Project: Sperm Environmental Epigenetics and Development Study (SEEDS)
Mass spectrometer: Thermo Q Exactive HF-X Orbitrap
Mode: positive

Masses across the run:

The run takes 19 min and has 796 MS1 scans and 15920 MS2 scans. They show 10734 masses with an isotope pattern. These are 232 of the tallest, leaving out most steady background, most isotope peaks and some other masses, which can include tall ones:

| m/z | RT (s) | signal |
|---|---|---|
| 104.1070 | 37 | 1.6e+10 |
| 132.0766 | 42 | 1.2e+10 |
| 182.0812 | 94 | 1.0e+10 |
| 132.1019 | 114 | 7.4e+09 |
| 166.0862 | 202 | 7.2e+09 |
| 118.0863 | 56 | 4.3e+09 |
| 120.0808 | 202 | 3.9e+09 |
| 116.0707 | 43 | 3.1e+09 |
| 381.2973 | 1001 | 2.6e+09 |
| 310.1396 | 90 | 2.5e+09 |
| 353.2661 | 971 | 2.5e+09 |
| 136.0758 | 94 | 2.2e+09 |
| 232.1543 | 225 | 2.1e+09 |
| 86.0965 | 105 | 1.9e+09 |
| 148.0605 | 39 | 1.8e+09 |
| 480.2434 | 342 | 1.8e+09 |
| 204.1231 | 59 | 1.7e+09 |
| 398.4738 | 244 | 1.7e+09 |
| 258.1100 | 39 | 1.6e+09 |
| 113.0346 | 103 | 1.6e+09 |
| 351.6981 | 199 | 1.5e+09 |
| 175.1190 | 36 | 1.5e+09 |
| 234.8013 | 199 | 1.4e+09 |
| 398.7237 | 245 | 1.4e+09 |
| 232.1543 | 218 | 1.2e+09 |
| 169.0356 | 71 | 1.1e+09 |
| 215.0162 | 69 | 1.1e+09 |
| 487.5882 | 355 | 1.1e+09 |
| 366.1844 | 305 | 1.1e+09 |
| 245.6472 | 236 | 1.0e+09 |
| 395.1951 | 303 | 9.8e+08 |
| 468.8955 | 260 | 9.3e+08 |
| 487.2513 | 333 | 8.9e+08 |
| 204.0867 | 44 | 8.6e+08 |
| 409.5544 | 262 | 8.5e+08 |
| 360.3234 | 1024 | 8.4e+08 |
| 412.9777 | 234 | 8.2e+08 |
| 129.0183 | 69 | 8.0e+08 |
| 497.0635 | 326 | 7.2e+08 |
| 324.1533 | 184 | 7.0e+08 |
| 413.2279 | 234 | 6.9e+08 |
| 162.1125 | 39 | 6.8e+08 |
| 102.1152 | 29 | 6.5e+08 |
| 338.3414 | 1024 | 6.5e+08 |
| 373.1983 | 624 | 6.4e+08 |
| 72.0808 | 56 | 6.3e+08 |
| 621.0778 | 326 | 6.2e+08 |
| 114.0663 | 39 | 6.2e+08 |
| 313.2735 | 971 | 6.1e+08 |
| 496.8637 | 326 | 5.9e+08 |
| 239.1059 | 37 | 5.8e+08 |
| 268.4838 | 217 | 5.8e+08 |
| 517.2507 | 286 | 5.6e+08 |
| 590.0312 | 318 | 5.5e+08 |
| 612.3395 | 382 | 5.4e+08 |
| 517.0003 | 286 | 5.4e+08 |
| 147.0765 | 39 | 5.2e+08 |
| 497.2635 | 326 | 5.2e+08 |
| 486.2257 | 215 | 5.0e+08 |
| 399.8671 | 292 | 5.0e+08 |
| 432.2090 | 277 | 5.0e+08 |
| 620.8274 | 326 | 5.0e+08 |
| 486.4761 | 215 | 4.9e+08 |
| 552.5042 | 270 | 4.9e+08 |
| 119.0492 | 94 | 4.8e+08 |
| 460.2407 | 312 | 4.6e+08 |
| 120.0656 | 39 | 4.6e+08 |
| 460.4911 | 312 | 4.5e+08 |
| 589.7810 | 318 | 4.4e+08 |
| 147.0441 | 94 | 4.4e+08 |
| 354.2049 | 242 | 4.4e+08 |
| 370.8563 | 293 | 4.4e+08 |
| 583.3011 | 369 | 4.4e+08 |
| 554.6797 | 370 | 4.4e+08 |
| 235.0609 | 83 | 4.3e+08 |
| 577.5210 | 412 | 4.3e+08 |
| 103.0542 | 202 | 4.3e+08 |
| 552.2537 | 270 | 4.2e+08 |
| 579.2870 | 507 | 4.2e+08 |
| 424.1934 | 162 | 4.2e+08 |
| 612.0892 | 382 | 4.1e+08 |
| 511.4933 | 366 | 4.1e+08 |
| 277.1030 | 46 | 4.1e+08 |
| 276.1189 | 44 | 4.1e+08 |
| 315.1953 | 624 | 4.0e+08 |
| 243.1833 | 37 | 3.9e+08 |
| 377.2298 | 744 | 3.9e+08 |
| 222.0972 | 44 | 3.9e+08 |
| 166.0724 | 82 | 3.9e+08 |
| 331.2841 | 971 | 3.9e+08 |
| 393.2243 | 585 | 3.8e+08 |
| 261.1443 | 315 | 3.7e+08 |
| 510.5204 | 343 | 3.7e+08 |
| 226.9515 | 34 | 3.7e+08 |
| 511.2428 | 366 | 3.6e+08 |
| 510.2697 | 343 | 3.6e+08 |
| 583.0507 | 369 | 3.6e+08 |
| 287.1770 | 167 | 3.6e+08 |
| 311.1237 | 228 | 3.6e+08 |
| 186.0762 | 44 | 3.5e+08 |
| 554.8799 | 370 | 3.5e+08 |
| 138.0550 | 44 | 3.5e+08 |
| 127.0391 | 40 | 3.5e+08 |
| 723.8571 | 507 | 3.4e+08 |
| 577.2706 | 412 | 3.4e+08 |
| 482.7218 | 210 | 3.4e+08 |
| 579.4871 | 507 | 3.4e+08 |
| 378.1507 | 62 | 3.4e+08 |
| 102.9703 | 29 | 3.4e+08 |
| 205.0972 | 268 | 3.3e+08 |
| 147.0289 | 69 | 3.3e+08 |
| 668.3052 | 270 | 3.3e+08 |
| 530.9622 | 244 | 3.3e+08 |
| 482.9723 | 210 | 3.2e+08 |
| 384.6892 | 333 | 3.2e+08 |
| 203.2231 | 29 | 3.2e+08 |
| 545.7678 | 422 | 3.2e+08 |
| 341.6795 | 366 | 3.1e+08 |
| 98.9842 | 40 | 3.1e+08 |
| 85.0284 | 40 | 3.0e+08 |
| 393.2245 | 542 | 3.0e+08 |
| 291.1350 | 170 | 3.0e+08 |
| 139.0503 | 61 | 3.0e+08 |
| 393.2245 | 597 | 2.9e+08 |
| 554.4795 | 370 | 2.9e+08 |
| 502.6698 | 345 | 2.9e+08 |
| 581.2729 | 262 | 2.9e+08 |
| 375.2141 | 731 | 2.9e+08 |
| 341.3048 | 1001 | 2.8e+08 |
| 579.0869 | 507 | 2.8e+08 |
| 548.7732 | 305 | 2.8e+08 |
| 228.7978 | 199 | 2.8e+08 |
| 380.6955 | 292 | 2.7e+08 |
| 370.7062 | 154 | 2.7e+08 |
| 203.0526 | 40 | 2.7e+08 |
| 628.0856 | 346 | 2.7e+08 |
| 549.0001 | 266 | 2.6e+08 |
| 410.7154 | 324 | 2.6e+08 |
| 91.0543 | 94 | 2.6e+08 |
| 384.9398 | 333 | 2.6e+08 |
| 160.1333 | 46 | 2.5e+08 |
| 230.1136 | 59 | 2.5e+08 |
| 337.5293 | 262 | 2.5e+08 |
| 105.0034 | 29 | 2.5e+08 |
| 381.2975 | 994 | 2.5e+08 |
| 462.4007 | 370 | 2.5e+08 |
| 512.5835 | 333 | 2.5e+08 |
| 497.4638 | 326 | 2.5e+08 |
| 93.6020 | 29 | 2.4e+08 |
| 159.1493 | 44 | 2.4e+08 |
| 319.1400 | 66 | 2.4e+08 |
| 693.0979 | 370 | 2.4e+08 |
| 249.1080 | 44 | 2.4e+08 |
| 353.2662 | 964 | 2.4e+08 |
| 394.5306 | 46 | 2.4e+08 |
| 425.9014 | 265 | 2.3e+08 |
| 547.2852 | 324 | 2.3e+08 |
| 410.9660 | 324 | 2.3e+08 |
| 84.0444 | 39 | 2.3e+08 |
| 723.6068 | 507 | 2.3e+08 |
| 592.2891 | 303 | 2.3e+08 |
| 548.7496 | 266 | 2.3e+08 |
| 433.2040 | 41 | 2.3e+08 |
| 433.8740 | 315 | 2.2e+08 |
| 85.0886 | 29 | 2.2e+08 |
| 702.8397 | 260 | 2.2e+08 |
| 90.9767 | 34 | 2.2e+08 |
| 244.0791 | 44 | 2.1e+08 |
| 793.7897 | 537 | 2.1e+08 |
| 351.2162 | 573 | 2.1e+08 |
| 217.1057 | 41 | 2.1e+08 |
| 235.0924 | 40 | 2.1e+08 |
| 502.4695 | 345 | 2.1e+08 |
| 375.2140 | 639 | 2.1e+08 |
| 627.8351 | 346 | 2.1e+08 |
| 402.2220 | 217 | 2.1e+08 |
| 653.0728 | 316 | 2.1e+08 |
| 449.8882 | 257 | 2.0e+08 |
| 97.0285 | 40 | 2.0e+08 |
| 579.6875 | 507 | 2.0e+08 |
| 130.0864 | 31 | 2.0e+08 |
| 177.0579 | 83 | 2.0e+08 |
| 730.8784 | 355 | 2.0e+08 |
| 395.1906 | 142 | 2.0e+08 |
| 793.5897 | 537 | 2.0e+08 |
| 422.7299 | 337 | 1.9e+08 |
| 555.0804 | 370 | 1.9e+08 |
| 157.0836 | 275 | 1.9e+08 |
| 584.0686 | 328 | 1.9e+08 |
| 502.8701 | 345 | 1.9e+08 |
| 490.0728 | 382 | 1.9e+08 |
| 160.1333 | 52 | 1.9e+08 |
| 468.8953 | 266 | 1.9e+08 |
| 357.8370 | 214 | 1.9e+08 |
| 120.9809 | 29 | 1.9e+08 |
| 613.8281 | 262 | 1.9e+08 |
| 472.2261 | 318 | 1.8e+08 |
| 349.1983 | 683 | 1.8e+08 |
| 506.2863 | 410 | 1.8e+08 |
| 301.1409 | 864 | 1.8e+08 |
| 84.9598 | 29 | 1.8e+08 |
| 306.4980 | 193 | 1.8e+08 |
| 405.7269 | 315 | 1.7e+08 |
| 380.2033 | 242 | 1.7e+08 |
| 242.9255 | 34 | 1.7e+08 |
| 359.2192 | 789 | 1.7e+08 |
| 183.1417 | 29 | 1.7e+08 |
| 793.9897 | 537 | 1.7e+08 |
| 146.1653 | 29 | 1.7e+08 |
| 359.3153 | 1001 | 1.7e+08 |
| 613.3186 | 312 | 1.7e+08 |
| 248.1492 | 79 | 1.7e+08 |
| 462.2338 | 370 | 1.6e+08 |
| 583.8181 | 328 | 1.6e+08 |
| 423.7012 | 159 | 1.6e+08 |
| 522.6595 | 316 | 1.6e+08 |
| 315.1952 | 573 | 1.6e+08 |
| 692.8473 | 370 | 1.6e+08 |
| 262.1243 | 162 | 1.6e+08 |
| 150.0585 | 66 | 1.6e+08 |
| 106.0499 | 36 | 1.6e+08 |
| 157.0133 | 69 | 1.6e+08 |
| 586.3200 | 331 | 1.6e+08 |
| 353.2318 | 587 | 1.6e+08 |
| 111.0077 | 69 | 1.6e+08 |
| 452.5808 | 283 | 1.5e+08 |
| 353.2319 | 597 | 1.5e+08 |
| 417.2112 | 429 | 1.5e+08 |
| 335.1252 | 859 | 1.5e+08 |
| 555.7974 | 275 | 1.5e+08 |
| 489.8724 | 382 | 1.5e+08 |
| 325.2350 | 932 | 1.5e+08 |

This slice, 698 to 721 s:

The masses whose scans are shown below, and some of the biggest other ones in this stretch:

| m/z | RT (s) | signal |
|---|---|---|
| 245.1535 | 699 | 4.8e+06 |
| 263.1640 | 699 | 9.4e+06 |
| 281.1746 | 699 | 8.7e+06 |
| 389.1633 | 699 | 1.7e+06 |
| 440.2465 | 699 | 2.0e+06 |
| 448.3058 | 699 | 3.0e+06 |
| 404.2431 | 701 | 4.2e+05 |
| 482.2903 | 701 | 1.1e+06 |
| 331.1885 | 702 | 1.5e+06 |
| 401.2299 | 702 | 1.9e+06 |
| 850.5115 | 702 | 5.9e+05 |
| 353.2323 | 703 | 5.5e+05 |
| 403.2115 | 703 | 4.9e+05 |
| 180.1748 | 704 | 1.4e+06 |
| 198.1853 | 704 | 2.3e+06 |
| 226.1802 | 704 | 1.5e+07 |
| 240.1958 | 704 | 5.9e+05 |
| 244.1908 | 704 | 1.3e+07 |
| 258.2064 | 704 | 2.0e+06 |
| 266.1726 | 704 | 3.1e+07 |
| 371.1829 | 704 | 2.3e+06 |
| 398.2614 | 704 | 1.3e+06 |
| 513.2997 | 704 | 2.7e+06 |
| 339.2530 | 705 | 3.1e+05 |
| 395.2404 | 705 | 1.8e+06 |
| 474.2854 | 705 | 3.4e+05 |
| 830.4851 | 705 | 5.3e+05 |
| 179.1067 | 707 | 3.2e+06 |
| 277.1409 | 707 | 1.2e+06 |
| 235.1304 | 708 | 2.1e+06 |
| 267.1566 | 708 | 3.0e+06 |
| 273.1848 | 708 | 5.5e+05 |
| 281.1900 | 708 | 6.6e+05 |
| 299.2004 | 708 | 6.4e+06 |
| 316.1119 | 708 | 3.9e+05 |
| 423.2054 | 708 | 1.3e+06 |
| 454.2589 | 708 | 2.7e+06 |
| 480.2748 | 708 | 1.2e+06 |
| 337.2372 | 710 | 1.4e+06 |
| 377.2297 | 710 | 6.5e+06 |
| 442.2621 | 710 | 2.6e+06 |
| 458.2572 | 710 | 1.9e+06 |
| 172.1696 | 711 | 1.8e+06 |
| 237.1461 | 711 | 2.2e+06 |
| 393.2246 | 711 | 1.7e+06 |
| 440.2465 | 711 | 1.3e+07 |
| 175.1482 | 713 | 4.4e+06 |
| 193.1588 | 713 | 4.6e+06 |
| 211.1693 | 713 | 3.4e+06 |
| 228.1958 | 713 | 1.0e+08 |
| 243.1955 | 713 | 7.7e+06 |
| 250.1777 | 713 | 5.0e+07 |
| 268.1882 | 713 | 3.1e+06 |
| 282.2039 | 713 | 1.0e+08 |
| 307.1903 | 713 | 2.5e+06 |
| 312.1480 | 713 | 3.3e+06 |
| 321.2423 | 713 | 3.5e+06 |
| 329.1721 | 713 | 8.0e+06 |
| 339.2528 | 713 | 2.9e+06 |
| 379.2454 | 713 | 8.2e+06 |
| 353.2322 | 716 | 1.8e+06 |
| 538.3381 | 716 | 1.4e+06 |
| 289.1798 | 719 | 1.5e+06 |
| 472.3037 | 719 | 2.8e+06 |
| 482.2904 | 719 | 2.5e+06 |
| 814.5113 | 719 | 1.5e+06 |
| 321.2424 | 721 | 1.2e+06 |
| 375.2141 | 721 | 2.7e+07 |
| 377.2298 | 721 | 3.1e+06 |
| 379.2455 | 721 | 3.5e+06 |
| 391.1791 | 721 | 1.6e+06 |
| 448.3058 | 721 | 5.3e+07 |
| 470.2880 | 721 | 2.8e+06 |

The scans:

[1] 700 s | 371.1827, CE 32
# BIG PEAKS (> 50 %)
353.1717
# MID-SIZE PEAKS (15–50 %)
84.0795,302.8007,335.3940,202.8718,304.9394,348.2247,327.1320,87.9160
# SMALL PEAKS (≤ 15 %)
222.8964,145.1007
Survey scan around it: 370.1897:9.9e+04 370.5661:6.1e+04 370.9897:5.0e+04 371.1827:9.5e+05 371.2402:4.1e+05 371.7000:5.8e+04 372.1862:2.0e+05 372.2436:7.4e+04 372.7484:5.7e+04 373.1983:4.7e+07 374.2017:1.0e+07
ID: Mass differences fit H2O to 353.1717. Small ions: 145.1007 C11H13+.

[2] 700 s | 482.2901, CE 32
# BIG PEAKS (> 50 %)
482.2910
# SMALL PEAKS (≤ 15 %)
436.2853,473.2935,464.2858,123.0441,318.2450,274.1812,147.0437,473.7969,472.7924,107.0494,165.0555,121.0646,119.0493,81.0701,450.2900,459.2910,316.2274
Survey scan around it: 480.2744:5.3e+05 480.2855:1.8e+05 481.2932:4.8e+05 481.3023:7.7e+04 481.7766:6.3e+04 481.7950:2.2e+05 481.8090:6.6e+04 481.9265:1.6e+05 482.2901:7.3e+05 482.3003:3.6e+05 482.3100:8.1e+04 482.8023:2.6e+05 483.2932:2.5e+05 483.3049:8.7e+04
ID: The ion is C29H40NO5+. A better scan would help confirm this. Confidence 0.98. The spectrum may be mixed.
Chance of each structure for C29H39NO5 [M+H]+:
- norzoanthamine, CC1=CC(=O)C2CC(=O)C3C(C)(CC45OC(=O)CC3(C)C4(C)CCC34CC(C)CC(CN35)O4)C2C1: 0.12
- none of these: 0.88
Annotated peaks:
- 81.0701 C6H9+
- 107.0494 C7H7O+
- 119.0493 C8H7O+
- 121.0646 C8H9O+
- 123.0441 C7H7O2+
- 147.0437 C9H7O2+
- 165.0555 C9H9O3+
- 274.1812 C17H24NO2+
- 316.2274 C20H30NO2+
- 436.2853 C28H38NO3+ loss of CH2O2
- 482.2910 C29H40NO5+ (precursor)

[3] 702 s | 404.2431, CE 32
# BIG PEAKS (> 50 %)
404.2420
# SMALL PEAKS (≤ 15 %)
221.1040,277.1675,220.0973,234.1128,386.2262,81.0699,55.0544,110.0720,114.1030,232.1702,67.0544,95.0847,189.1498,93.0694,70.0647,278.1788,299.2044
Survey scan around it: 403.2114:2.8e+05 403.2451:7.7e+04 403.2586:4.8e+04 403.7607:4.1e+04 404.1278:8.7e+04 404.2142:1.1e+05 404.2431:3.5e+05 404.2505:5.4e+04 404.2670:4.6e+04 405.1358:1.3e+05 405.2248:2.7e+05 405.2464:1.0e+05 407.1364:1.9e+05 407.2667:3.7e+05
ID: The ion is C23H34NO5+. Confidence 0.97.
Annotated peaks:
- 55.0544 C4H7+
- 67.0544 C5H7+
- 70.0647 C4H8N+
- 81.0699 C6H9+
- 93.0694 C7H9+
- 95.0847 C7H11+
- 220.0973 C12H14NO3+
- 221.1040 C12H15NO3+•
- 232.1702 C15H22NO+
- 234.1128 C13H16NO3+
- 277.1675 C16H23NO3+•
- 404.2420 C23H34NO5+ (precursor)

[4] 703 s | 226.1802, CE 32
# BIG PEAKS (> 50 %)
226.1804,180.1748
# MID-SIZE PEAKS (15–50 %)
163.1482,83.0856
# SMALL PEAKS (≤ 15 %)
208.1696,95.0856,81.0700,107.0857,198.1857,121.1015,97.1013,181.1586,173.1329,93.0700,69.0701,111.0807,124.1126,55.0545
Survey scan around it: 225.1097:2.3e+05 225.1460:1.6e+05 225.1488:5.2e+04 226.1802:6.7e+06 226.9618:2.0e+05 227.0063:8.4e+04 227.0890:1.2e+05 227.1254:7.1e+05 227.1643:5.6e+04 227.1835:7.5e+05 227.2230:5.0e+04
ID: The ion is C13H24NO2+. May be an in-source fragment. Confidence 0.99.
Annotated peaks:
- 55.0545 C4H7+
- 69.0701 C5H9+
- 81.0700 C6H9+
- 83.0856 C6H11+
- 93.0700 C7H9+
- 95.0856 C7H11+
- 97.1013 C7H13+
- 107.0857 C8H11+
- 111.0807 C7H11O+
- 121.1015 C9H13+
- 124.1126 C8H14N+
- 163.1482 C12H19+ loss of CH5NO2
- 173.1329 C13H17+ loss of 2 H2O + NH3
- 180.1748 C12H22N+ loss of CH2O2
- 181.1586 C12H21O+ loss of CH3NO
- 198.1857 C12H24NO+ loss of CO
- 208.1696 C13H22NO+ loss of H2O
- 226.1804 C13H24NO2+ (precursor)

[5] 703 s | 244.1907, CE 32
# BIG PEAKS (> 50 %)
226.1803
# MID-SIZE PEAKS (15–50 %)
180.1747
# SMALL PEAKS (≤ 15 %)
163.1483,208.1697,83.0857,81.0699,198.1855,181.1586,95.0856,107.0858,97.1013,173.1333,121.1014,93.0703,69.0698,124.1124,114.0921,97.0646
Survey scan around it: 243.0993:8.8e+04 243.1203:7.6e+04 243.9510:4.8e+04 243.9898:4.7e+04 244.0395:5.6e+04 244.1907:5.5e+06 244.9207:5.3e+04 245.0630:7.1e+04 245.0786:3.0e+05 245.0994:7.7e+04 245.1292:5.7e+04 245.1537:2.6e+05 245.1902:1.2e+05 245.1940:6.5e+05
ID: The ion is C13H26NO3+. Confidence 1.00. Likely class: Fatty Acyls.
Annotated peaks:
- 81.0699 C6H9+
- 83.0857 C6H11+
- 95.0856 C7H11+
- 97.1013 C7H13+
- 107.0858 C8H11+
- 163.1483 C12H19+
- 180.1747 C12H22N+ loss of CH2O2 + H2O
- 181.1586 C12H21O+ loss of CH5NO2
- 198.1855 C12H24NO+ loss of CH2O2
- 208.1697 C13H22NO+ loss of 2 H2O
- 226.1803 C13H24NO2+ loss of H2O

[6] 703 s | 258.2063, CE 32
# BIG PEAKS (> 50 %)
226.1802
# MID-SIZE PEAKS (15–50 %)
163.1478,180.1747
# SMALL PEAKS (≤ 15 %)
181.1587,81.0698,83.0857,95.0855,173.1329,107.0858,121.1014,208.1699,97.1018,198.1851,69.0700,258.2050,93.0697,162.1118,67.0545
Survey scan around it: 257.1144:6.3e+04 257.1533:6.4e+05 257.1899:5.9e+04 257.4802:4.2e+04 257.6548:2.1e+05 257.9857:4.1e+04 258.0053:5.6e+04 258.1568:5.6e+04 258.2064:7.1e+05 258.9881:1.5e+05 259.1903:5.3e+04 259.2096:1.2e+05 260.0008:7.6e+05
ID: The ion is C14H28NO3+. Confidence 1.00. Likely class: Fatty Acyls.
Annotated peaks:
- 81.0698 C6H9+
- 83.0857 C6H11+
- 95.0855 C7H11+
- 97.1018 C7H13+
- 107.0858 C8H11+
- 121.1014 C9H13+
- 163.1478 C12H19+
- 173.1329 C13H17+
- 180.1747 C12H22N+ loss of C2H6O3
- 181.1587 C12H21O+ loss of C2H7NO2
- 208.1699 C13H22NO+
- 226.1802 C13H24NO2+ loss of CH4O
- 258.2050 C14H28NO3+ (precursor)

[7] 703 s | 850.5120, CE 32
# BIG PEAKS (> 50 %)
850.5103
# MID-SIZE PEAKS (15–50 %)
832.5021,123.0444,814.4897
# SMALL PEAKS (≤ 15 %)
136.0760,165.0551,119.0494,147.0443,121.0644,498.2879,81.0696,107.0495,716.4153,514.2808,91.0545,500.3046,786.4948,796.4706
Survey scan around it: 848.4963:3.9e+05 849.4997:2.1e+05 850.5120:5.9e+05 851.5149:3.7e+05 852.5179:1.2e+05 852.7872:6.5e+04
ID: Mass differences fit H2O to 832.5021, 2 H2O to 814.4897, CH2O2 + H2O to 786.4948. Small ions: 136.0760 C8H10NO+, 123.0444 C7H7O2+, 107.0495 C7H7O+, 91.0545 C7H7+, 81.0696 C6H9+. Often a marker: 136.0760 (tyrosine immonium), 91.0545 (benzyl or tropylium); isomers are possible.

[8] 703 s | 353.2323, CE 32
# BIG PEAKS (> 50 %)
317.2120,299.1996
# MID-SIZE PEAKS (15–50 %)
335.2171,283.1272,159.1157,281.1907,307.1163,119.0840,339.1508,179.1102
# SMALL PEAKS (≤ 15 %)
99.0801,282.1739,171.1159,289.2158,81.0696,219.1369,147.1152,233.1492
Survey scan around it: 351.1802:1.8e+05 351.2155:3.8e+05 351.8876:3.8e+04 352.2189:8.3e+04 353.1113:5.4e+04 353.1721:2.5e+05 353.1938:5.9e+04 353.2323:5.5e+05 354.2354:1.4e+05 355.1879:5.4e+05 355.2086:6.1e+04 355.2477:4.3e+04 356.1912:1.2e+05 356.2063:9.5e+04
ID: The ion is C20H33O5+. A better scan would help confirm this.

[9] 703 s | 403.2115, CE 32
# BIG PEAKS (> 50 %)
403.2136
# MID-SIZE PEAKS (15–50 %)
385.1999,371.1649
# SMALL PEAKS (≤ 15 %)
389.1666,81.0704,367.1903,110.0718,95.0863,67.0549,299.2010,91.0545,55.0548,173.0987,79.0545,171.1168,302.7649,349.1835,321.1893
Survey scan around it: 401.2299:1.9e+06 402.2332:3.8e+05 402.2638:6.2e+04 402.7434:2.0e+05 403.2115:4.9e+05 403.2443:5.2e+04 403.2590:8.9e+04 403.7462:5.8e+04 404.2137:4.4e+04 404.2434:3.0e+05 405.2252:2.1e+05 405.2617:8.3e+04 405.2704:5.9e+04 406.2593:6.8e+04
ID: Ion formula probably C23H31O6+. Confidence 0.88.
Chance of each structure for C23H30O6 [M+H]+:
- CC12CCC3C4(CCC5(O)CC(O)CCC35C(=O)O4)C1CCC2C1=CC(=O)OC1: 0.10
- none of these: 0.90
Annotated peaks:
- 55.0548 C4H7+
- 67.0549 C5H7+
- 79.0545 C6H7+
- 81.0704 C6H9+
- 91.0545 C7H7+
- 95.0863 C7H11+
- 171.1168 C13H15+
- 299.2010 C20H27O2+
- 367.1903 C23H27O4+ loss of 2 H2O
- 385.1999 C23H29O5+ loss of H2O
- 403.2136 C23H31O6+ (precursor)

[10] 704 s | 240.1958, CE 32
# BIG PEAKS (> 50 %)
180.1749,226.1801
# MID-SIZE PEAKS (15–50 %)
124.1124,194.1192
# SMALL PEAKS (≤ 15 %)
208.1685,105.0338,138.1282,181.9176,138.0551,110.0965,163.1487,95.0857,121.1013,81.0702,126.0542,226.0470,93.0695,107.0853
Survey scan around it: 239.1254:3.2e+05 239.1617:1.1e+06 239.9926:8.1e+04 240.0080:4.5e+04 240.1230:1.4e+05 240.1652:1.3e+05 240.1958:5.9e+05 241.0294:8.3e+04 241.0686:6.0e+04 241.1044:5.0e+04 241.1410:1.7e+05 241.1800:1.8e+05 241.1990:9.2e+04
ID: The ion is C14H26NO2+. Confidence 0.99.
Annotated peaks:
- 81.0702 C6H9+
- 93.0695 C7H9+
- 95.0857 C7H11+
- 105.0338 C7H5O+
- 107.0853 C8H11+
- 110.0965 C7H12N+
- 121.1013 C9H13+
- 124.1124 C8H14N+
- 126.0542 C6H8NO2+
- 138.1282 C9H16N+
- 163.1487 C12H19+ loss of C2H7NO2
- 180.1749 C12H22N+ loss of C2H4O2
- 226.1801 C13H24NO2+ loss of CH2

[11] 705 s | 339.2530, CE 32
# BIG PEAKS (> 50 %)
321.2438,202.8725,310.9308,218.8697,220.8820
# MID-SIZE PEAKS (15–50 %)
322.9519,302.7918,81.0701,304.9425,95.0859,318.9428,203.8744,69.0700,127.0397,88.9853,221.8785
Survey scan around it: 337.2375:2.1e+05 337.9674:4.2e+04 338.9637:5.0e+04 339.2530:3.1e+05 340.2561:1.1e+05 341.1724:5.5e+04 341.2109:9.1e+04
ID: Ion formula probably C20H35O4+.

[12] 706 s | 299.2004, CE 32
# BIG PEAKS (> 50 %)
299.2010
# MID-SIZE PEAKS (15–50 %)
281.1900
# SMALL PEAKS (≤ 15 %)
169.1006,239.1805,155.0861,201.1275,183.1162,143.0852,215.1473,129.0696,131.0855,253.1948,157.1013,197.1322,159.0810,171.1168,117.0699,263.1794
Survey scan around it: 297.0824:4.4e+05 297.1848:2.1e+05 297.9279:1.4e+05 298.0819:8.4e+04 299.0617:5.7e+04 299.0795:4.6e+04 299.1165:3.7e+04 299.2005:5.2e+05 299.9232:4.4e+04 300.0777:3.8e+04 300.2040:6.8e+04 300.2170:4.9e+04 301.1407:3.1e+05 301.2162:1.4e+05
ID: The ion is C20H27O2+. Confidence 1.00.
Annotated peaks:
- 117.0699 C9H9+
- 129.0696 C10H9+
- 131.0855 C10H11+
- 143.0852 C11H11+
- 155.0861 C12H11+
- 157.1013 C12H13+
- 159.0810 C11H11O+
- 169.1006 C13H13+
- 171.1168 C13H15+
- 183.1162 C14H15+
- 197.1322 C15H17+
- 201.1275 C14H17O+ loss of C6H10O
- 239.1805 C18H23+ loss of C2H4O2
- 253.1948 C19H25+ loss of CH2O2
- 263.1794 C20H23+ loss of 2 H2O
- 281.1900 C20H25O+ loss of H2O
- 299.2010 C20H27O2+ (precursor)

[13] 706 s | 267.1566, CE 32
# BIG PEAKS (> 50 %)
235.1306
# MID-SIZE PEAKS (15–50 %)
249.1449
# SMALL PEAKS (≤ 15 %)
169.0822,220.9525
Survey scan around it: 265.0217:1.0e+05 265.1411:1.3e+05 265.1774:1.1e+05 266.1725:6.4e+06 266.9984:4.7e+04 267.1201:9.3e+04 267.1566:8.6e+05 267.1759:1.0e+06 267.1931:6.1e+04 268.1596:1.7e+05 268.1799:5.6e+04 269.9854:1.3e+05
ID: Ion formula probably C13H24NaO4+. A better scan would help confirm this. Confidence 0.71. The spectrum may be mixed.
Annotated peaks:
- 235.1306 C12H20NaO3+ loss of CH4O

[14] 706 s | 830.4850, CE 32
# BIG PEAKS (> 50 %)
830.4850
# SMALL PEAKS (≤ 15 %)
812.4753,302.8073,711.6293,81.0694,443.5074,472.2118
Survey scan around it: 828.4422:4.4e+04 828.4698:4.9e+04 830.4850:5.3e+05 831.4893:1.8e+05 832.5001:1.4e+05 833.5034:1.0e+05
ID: Mass differences fit H2O to 812.4753. Small ions: 81.0694 C6H9+.

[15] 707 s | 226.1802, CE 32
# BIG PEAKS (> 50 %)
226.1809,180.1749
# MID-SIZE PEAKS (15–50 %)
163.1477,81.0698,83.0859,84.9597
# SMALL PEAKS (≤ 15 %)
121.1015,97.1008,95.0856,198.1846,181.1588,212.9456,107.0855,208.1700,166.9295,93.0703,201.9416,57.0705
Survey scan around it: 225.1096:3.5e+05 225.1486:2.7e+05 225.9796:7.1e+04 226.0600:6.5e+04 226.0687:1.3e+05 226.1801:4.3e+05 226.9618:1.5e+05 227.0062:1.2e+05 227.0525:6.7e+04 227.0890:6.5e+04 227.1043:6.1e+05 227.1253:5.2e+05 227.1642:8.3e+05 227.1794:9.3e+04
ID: Comes out with scan 5, and together they fit one molecule, C13H25NO3, as [M+H]+ there and [M+H-H2O]+ here. So this ion is probably C13H24NO2+.
Annotated peaks:
- 57.0705 C4H9+
- 81.0698 C6H9+
- 83.0859 C6H11+
- 93.0703 C7H9+
- 95.0856 C7H11+
- 97.1008 C7H13+
- 107.0855 C8H11+
- 121.1015 C9H13+
- 163.1477 C12H19+ loss of CH5NO2
- 180.1749 C12H22N+ loss of CH2O2
- 181.1588 C12H21O+ loss of CH3NO
- 198.1846 C12H24NO+ loss of CO
- 208.1700 C13H22NO+ loss of H2O
- 226.1809 C13H24NO2+ (precursor)

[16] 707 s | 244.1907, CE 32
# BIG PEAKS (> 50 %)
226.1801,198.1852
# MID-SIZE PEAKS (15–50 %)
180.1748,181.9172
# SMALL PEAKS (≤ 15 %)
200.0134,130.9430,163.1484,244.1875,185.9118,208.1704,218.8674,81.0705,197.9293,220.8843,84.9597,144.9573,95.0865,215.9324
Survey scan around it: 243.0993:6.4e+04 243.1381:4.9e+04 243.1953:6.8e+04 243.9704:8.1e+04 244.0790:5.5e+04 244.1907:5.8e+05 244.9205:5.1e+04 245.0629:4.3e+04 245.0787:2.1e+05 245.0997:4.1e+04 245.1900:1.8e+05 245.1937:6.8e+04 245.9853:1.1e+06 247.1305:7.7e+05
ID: The ion is C13H26NO3+. Confidence 0.99.
Annotated peaks:
- 81.0705 C6H9+
- 95.0865 C7H11+
- 163.1484 C12H19+
- 180.1748 C12H22N+ loss of CH2O2 + H2O
- 198.1852 C12H24NO+ loss of CH2O2
- 208.1704 C13H22NO+ loss of 2 H2O
- 226.1801 C13H24NO2+ loss of H2O

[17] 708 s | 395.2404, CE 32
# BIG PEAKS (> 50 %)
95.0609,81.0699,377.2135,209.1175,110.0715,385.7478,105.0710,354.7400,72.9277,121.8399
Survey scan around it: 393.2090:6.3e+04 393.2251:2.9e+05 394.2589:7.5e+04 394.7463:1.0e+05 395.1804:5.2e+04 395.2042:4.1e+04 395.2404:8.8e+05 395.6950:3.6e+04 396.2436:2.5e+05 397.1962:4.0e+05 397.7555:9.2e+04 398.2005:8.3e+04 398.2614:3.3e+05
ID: Ion formula probably C20H36NaO6+. A better scan would help confirm this.

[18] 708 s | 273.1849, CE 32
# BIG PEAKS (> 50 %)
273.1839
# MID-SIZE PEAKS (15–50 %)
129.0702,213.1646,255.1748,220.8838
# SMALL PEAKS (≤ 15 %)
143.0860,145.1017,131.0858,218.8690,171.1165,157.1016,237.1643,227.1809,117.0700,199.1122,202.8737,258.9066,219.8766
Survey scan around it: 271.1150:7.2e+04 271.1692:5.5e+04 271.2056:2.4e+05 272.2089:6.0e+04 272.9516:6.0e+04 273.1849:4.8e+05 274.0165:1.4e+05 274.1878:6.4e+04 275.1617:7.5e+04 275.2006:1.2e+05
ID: The ion is C18H25O2+. Confidence 0.99.
Annotated peaks:
- 117.0700 C9H9+
- 129.0702 C10H9+
- 131.0858 C10H11+
- 143.0860 C11H11+
- 145.1017 C11H13+
- 157.1016 C12H13+
- 171.1165 C13H15+
- 199.1122 C14H15O+ loss of C4H10O
- 213.1646 C16H21+ loss of C2H4O2
- 237.1643 C18H21+ loss of 2 H2O
- 255.1748 C18H23O+ loss of H2O
- 273.1839 C18H25O2+ (precursor)

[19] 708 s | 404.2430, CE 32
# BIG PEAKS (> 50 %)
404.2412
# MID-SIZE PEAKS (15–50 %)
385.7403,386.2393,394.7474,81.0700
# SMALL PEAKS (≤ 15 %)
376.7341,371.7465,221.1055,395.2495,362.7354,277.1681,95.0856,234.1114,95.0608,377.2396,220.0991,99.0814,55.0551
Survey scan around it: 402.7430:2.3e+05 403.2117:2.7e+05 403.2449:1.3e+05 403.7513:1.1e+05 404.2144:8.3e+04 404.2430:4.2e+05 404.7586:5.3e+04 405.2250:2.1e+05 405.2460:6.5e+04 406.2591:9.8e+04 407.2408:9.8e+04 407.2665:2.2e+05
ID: The ion is C23H34NO5+. A better scan would help confirm this.

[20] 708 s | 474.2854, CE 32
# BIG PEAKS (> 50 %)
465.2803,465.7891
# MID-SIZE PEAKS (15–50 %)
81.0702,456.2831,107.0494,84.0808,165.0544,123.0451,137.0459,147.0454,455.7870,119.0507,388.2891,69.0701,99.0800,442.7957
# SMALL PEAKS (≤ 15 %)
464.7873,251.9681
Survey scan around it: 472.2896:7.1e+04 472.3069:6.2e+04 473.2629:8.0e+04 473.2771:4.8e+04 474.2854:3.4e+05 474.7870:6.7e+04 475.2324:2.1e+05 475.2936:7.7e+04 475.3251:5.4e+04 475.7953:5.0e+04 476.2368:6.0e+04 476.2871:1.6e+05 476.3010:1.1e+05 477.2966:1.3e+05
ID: Small ions: 137.0459 C5H5N4O+, 107.0494 C7H7O+, 84.0808 C5H10N+, 81.0702 C6H9+, 69.0701 C5H9+. Often a marker: 84.0808 (lysine or pipecolate immonium); isomers are possible.

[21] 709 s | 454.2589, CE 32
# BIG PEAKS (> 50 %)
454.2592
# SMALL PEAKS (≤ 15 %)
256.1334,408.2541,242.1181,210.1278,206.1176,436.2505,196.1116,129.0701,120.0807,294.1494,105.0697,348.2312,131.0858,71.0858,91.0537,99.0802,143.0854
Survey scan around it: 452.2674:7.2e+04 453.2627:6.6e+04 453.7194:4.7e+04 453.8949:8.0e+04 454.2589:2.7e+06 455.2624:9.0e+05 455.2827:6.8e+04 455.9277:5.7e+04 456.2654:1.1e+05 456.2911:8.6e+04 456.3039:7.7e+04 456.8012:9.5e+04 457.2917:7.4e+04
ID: The ion is C27H36NO5+. Confidence 0.99.
Annotated peaks:
- 71.0858 C5H11+
- 91.0537 C7H7+
- 99.0802 C6H11O+
- 105.0697 C8H9+
- 120.0807 C8H10N+
- 129.0701 C10H9+
- 131.0858 C10H11+
- 143.0854 C11H11+
- 196.1116 C14H14N+
- 206.1176 C12H16NO2+
- 210.1278 C15H16N+
- 242.1181 C15H16NO2+
- 256.1334 C16H18NO2+
- 294.1494 C19H20NO2+
- 348.2312 C24H30NO+
- 408.2541 C26H34NO3+ loss of CH2O2
- 454.2592 C27H36NO5+ (precursor)

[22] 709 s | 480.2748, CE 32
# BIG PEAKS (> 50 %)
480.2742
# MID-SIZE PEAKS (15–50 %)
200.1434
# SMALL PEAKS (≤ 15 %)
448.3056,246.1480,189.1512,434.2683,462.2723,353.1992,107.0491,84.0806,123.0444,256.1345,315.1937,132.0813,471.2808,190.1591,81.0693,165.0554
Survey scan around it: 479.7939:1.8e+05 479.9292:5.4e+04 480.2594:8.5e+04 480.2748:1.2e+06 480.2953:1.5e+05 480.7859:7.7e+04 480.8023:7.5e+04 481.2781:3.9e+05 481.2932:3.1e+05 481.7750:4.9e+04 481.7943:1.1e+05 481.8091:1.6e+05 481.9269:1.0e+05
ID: Ion C29H38NO5+, likely [M+H]+ of C29H37NO5; structure open. Confidence 0.72.
Annotated peaks:
- 81.0693 C6H9+
- 84.0806 C5H10N+
- 107.0491 C7H7O+
- 123.0444 C7H7O2+
- 132.0813 C9H10N+
- 165.0554 C9H9O3+
- 189.1512 C13H19N+•
- 190.1591 C13H20N+
- 200.1434 C14H18N+
- 353.1992 C22H27NO3+•
- 434.2683 C28H36NO3+ loss of CH2O2
- 480.2742 C29H38NO5+ (precursor)

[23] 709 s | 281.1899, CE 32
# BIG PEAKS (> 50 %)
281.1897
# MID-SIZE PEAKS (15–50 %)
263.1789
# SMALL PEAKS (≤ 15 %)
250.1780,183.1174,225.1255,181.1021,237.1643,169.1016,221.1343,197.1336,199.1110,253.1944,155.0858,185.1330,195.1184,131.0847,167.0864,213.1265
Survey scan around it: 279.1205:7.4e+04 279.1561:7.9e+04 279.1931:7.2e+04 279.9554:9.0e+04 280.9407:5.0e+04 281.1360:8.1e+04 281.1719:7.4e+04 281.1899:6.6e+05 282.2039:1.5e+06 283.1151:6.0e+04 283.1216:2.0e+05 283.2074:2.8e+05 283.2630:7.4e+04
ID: A weak lead: FA 20:7, C20H26O2, [M+H-H2O]+. Confidence 0.50.
Annotated peaks:
- 155.0858 C12H11+
- 167.0864 C13H11+
- 169.1016 C13H13+
- 181.1021 C14H13+
- 183.1174 C14H15+ loss of C6H10O
- 185.1330 C14H17+ loss of C6H8O
- 197.1336 C15H17+ loss of C5H8O
- 199.1110 C14H15O+ loss of C6H10
- 237.1643 C18H21+ loss of C2H4O
- 253.1944 C19H25+ loss of CO
- 263.1789 C20H23+ loss of H2O
- 281.1897 C20H25O+ (precursor)

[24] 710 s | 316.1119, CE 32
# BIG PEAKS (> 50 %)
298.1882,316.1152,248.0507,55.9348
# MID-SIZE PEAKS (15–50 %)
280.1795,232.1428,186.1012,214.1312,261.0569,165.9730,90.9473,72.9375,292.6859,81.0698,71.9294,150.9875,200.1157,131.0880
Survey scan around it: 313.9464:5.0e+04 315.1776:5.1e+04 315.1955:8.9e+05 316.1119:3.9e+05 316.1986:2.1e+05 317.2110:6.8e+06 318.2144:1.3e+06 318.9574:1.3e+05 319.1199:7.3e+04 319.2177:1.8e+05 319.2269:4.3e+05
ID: Mass differences fit C5H8 to 248.0507. Small ions: 81.0698 C6H9+.

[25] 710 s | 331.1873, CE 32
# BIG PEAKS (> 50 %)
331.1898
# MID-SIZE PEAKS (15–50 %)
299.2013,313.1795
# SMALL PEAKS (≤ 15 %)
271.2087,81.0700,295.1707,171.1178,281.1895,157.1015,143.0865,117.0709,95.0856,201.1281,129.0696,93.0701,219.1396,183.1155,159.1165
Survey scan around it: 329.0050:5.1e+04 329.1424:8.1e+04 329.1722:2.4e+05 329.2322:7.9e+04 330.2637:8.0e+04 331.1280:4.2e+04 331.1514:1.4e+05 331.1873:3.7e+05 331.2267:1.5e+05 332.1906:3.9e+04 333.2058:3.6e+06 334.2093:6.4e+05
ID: Ion formula probably C18H28NaO4+. A better scan would help confirm this.

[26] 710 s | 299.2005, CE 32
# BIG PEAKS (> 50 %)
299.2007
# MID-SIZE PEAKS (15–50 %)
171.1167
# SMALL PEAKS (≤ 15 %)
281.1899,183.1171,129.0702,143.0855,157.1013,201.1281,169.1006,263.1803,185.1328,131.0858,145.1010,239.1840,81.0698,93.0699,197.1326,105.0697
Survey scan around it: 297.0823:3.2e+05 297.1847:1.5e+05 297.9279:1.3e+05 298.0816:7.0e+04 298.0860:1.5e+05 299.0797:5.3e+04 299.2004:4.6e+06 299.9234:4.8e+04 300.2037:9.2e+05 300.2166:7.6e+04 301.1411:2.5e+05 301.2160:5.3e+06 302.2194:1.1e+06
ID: The ion is C20H27O2+. Confidence 1.00.
Annotated peaks:
- 81.0698 C6H9+
- 93.0699 C7H9+
- 105.0697 C8H9+
- 129.0702 C10H9+
- 131.0858 C10H11+
- 143.0855 C11H11+
- 145.1010 C11H13+
- 157.1013 C12H13+
- 169.1006 C13H13+
- 171.1167 C13H15+
- 183.1171 C14H15+
- 185.1328 C14H17+
- 197.1326 C15H17+
- 201.1281 C14H17O+ loss of C6H10O
- 263.1803 C20H23+ loss of 2 H2O
- 281.1899 C20H25O+ loss of H2O
- 299.2007 C20H27O2+ (precursor)

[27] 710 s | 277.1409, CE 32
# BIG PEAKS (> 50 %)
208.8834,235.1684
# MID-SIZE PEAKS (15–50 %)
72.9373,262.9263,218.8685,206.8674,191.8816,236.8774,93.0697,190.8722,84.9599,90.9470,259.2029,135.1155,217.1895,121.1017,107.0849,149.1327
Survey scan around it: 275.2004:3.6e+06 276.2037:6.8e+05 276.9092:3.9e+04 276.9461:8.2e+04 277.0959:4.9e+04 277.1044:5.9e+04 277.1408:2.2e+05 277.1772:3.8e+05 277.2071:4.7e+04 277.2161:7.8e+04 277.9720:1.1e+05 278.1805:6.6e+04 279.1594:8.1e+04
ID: The ion is C14H22NaO4+. This ion alone may not settle the call. The spectrum may be mixed.

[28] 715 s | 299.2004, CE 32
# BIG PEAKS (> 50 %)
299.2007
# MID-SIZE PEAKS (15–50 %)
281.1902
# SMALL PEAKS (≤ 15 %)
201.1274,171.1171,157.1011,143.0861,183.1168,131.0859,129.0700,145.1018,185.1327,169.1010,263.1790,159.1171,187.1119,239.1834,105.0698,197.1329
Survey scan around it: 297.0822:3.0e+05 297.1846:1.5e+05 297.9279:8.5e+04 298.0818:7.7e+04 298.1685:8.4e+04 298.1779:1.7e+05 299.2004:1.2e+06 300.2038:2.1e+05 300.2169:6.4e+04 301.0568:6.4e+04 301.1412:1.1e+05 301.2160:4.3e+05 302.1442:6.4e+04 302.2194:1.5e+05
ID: The ion is C20H27O2+. Confidence 1.00.
Annotated peaks:
- 105.0698 C8H9+
- 129.0700 C10H9+
- 131.0859 C10H11+
- 143.0861 C11H11+
- 145.1018 C11H13+
- 157.1011 C12H13+
- 159.1171 C12H15+
- 169.1010 C13H13+
- 171.1171 C13H15+
- 183.1168 C14H15+
- 185.1327 C14H17+
- 187.1119 C13H15O+
- 197.1329 C15H17+
- 201.1274 C14H17O+ loss of C6H10O
- 263.1790 C20H23+ loss of 2 H2O
- 281.1902 C20H25O+ loss of H2O
- 299.2007 C20H27O2+ (precursor)

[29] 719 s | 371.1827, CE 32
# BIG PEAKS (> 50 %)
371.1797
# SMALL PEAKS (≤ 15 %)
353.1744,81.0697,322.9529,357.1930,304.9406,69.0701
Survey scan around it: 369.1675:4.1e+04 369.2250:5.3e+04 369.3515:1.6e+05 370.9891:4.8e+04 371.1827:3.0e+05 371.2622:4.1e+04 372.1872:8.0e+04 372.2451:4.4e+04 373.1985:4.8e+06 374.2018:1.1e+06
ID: Small ions: 81.0697 C6H9+, 69.0701 C5H9+.

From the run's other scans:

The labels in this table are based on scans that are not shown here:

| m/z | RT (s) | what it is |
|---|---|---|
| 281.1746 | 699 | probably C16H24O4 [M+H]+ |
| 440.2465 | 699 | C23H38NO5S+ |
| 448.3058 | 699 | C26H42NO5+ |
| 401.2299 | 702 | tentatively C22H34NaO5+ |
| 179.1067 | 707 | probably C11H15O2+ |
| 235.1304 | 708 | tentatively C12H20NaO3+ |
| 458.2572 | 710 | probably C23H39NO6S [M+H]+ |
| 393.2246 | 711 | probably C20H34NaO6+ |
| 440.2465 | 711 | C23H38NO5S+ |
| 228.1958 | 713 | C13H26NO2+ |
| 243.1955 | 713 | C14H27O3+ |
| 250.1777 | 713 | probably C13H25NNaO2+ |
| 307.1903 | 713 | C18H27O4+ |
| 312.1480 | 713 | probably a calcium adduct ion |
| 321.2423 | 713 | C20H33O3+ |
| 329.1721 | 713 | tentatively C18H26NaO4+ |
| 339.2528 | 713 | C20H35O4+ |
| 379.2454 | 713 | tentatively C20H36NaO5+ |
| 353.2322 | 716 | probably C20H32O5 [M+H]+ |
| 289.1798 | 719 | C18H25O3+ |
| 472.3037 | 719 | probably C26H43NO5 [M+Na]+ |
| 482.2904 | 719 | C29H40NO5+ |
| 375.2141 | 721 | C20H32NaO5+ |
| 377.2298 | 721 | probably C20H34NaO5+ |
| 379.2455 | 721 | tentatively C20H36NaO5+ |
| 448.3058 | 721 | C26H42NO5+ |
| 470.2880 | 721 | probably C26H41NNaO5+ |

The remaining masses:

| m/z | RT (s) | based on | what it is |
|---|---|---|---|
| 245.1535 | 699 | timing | probably [M+H-2H2O]+ of the molecule that gives 281.1746 (C16H24O4) |
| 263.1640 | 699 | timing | probably [M+H-H2O]+ of the molecule that gives 281.1746 (C16H24O4) |
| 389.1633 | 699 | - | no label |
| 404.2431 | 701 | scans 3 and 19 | C23H34NO5+ |
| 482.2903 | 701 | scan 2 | probably C29H40NO5+ (the spectrum may be mixed) |
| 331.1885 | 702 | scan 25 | tentatively C18H28NaO4+ |
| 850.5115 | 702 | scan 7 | no label |
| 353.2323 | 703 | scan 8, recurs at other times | probably C20H33O5+ (perhaps background, or a peak's tail) |
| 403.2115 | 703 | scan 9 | tentatively C23H31O6+ |
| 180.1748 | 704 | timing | probably an in-source fragment of the molecule that gives 244.1908 (C13H25NO3) |
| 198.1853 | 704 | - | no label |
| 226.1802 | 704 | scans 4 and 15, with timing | probably [M+H-H2O]+ of the molecule that gives 244.1908 (C13H25NO3) |
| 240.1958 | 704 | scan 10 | C14H26NO2+ |
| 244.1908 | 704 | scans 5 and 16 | C13H26NO3+, which with 266.1726, 226.1802 and 180.1748 fits [M+H]+ of C13H25NO3 |
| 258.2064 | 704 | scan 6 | C14H28NO3+ |
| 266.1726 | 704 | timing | probably [M+Na]+ of the molecule that gives 244.1908 (C13H25NO3) |
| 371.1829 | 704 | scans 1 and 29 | no label |
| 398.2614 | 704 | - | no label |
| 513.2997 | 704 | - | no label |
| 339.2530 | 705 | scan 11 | tentatively C20H35O4+ |
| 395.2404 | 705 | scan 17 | tentatively C20H36NaO6+ |
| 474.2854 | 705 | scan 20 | no label |
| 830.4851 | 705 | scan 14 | no label |
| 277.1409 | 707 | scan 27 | probably C14H22NaO4+ (the spectrum may be mixed) |
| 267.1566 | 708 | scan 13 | tentatively C13H24NaO4+ (the spectrum may be mixed) |
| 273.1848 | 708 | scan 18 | C18H25O2+ |
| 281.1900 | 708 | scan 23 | tentatively FA 20:7, C20H26O2 [M+H-H2O]+ |
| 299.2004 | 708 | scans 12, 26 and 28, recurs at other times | C20H27O2+ (perhaps background, or a peak's tail) |
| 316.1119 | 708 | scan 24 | no label |
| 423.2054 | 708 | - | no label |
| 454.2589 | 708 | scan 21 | C27H36NO5+ |
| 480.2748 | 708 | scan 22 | probably C29H37NO5 [M+H]+ |
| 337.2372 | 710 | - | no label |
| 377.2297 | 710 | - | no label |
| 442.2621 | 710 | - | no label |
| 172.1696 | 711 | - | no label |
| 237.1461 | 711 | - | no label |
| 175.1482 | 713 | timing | probably [M+H-2H2O]+ of the molecule that gives 228.1958 (C13H22O2) |
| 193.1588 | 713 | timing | probably [M+H-H2O]+ of the molecule that gives 228.1958 (C13H22O2) |
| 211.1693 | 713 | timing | probably [M+H]+ of the molecule that gives 228.1958 (C13H22O2) |
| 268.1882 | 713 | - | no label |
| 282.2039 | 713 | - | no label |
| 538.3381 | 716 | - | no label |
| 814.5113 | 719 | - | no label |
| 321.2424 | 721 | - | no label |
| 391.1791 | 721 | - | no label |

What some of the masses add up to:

- At 699 s, 3 masses probably come from one molecule, C16H24O4: 281.1746 [M+H]+, 263.1640 [M+H-H2O]+ and 245.1535 [M+H-2H2O]+.
- At 704 s, 4 masses probably come from one molecule, C13H25NO3: 244.1908 [M+H]+, 266.1726 [M+Na]+, 226.1802 [M+H-H2O]+ and 180.1748 fragment.
- At 713 s, 4 masses probably come from one molecule, C13H22O2: 228.1958 [M+NH4]+, 211.1693 [M+H]+, 193.1588 [M+H-H2O]+ and 175.1482 [M+H-2H2O]+.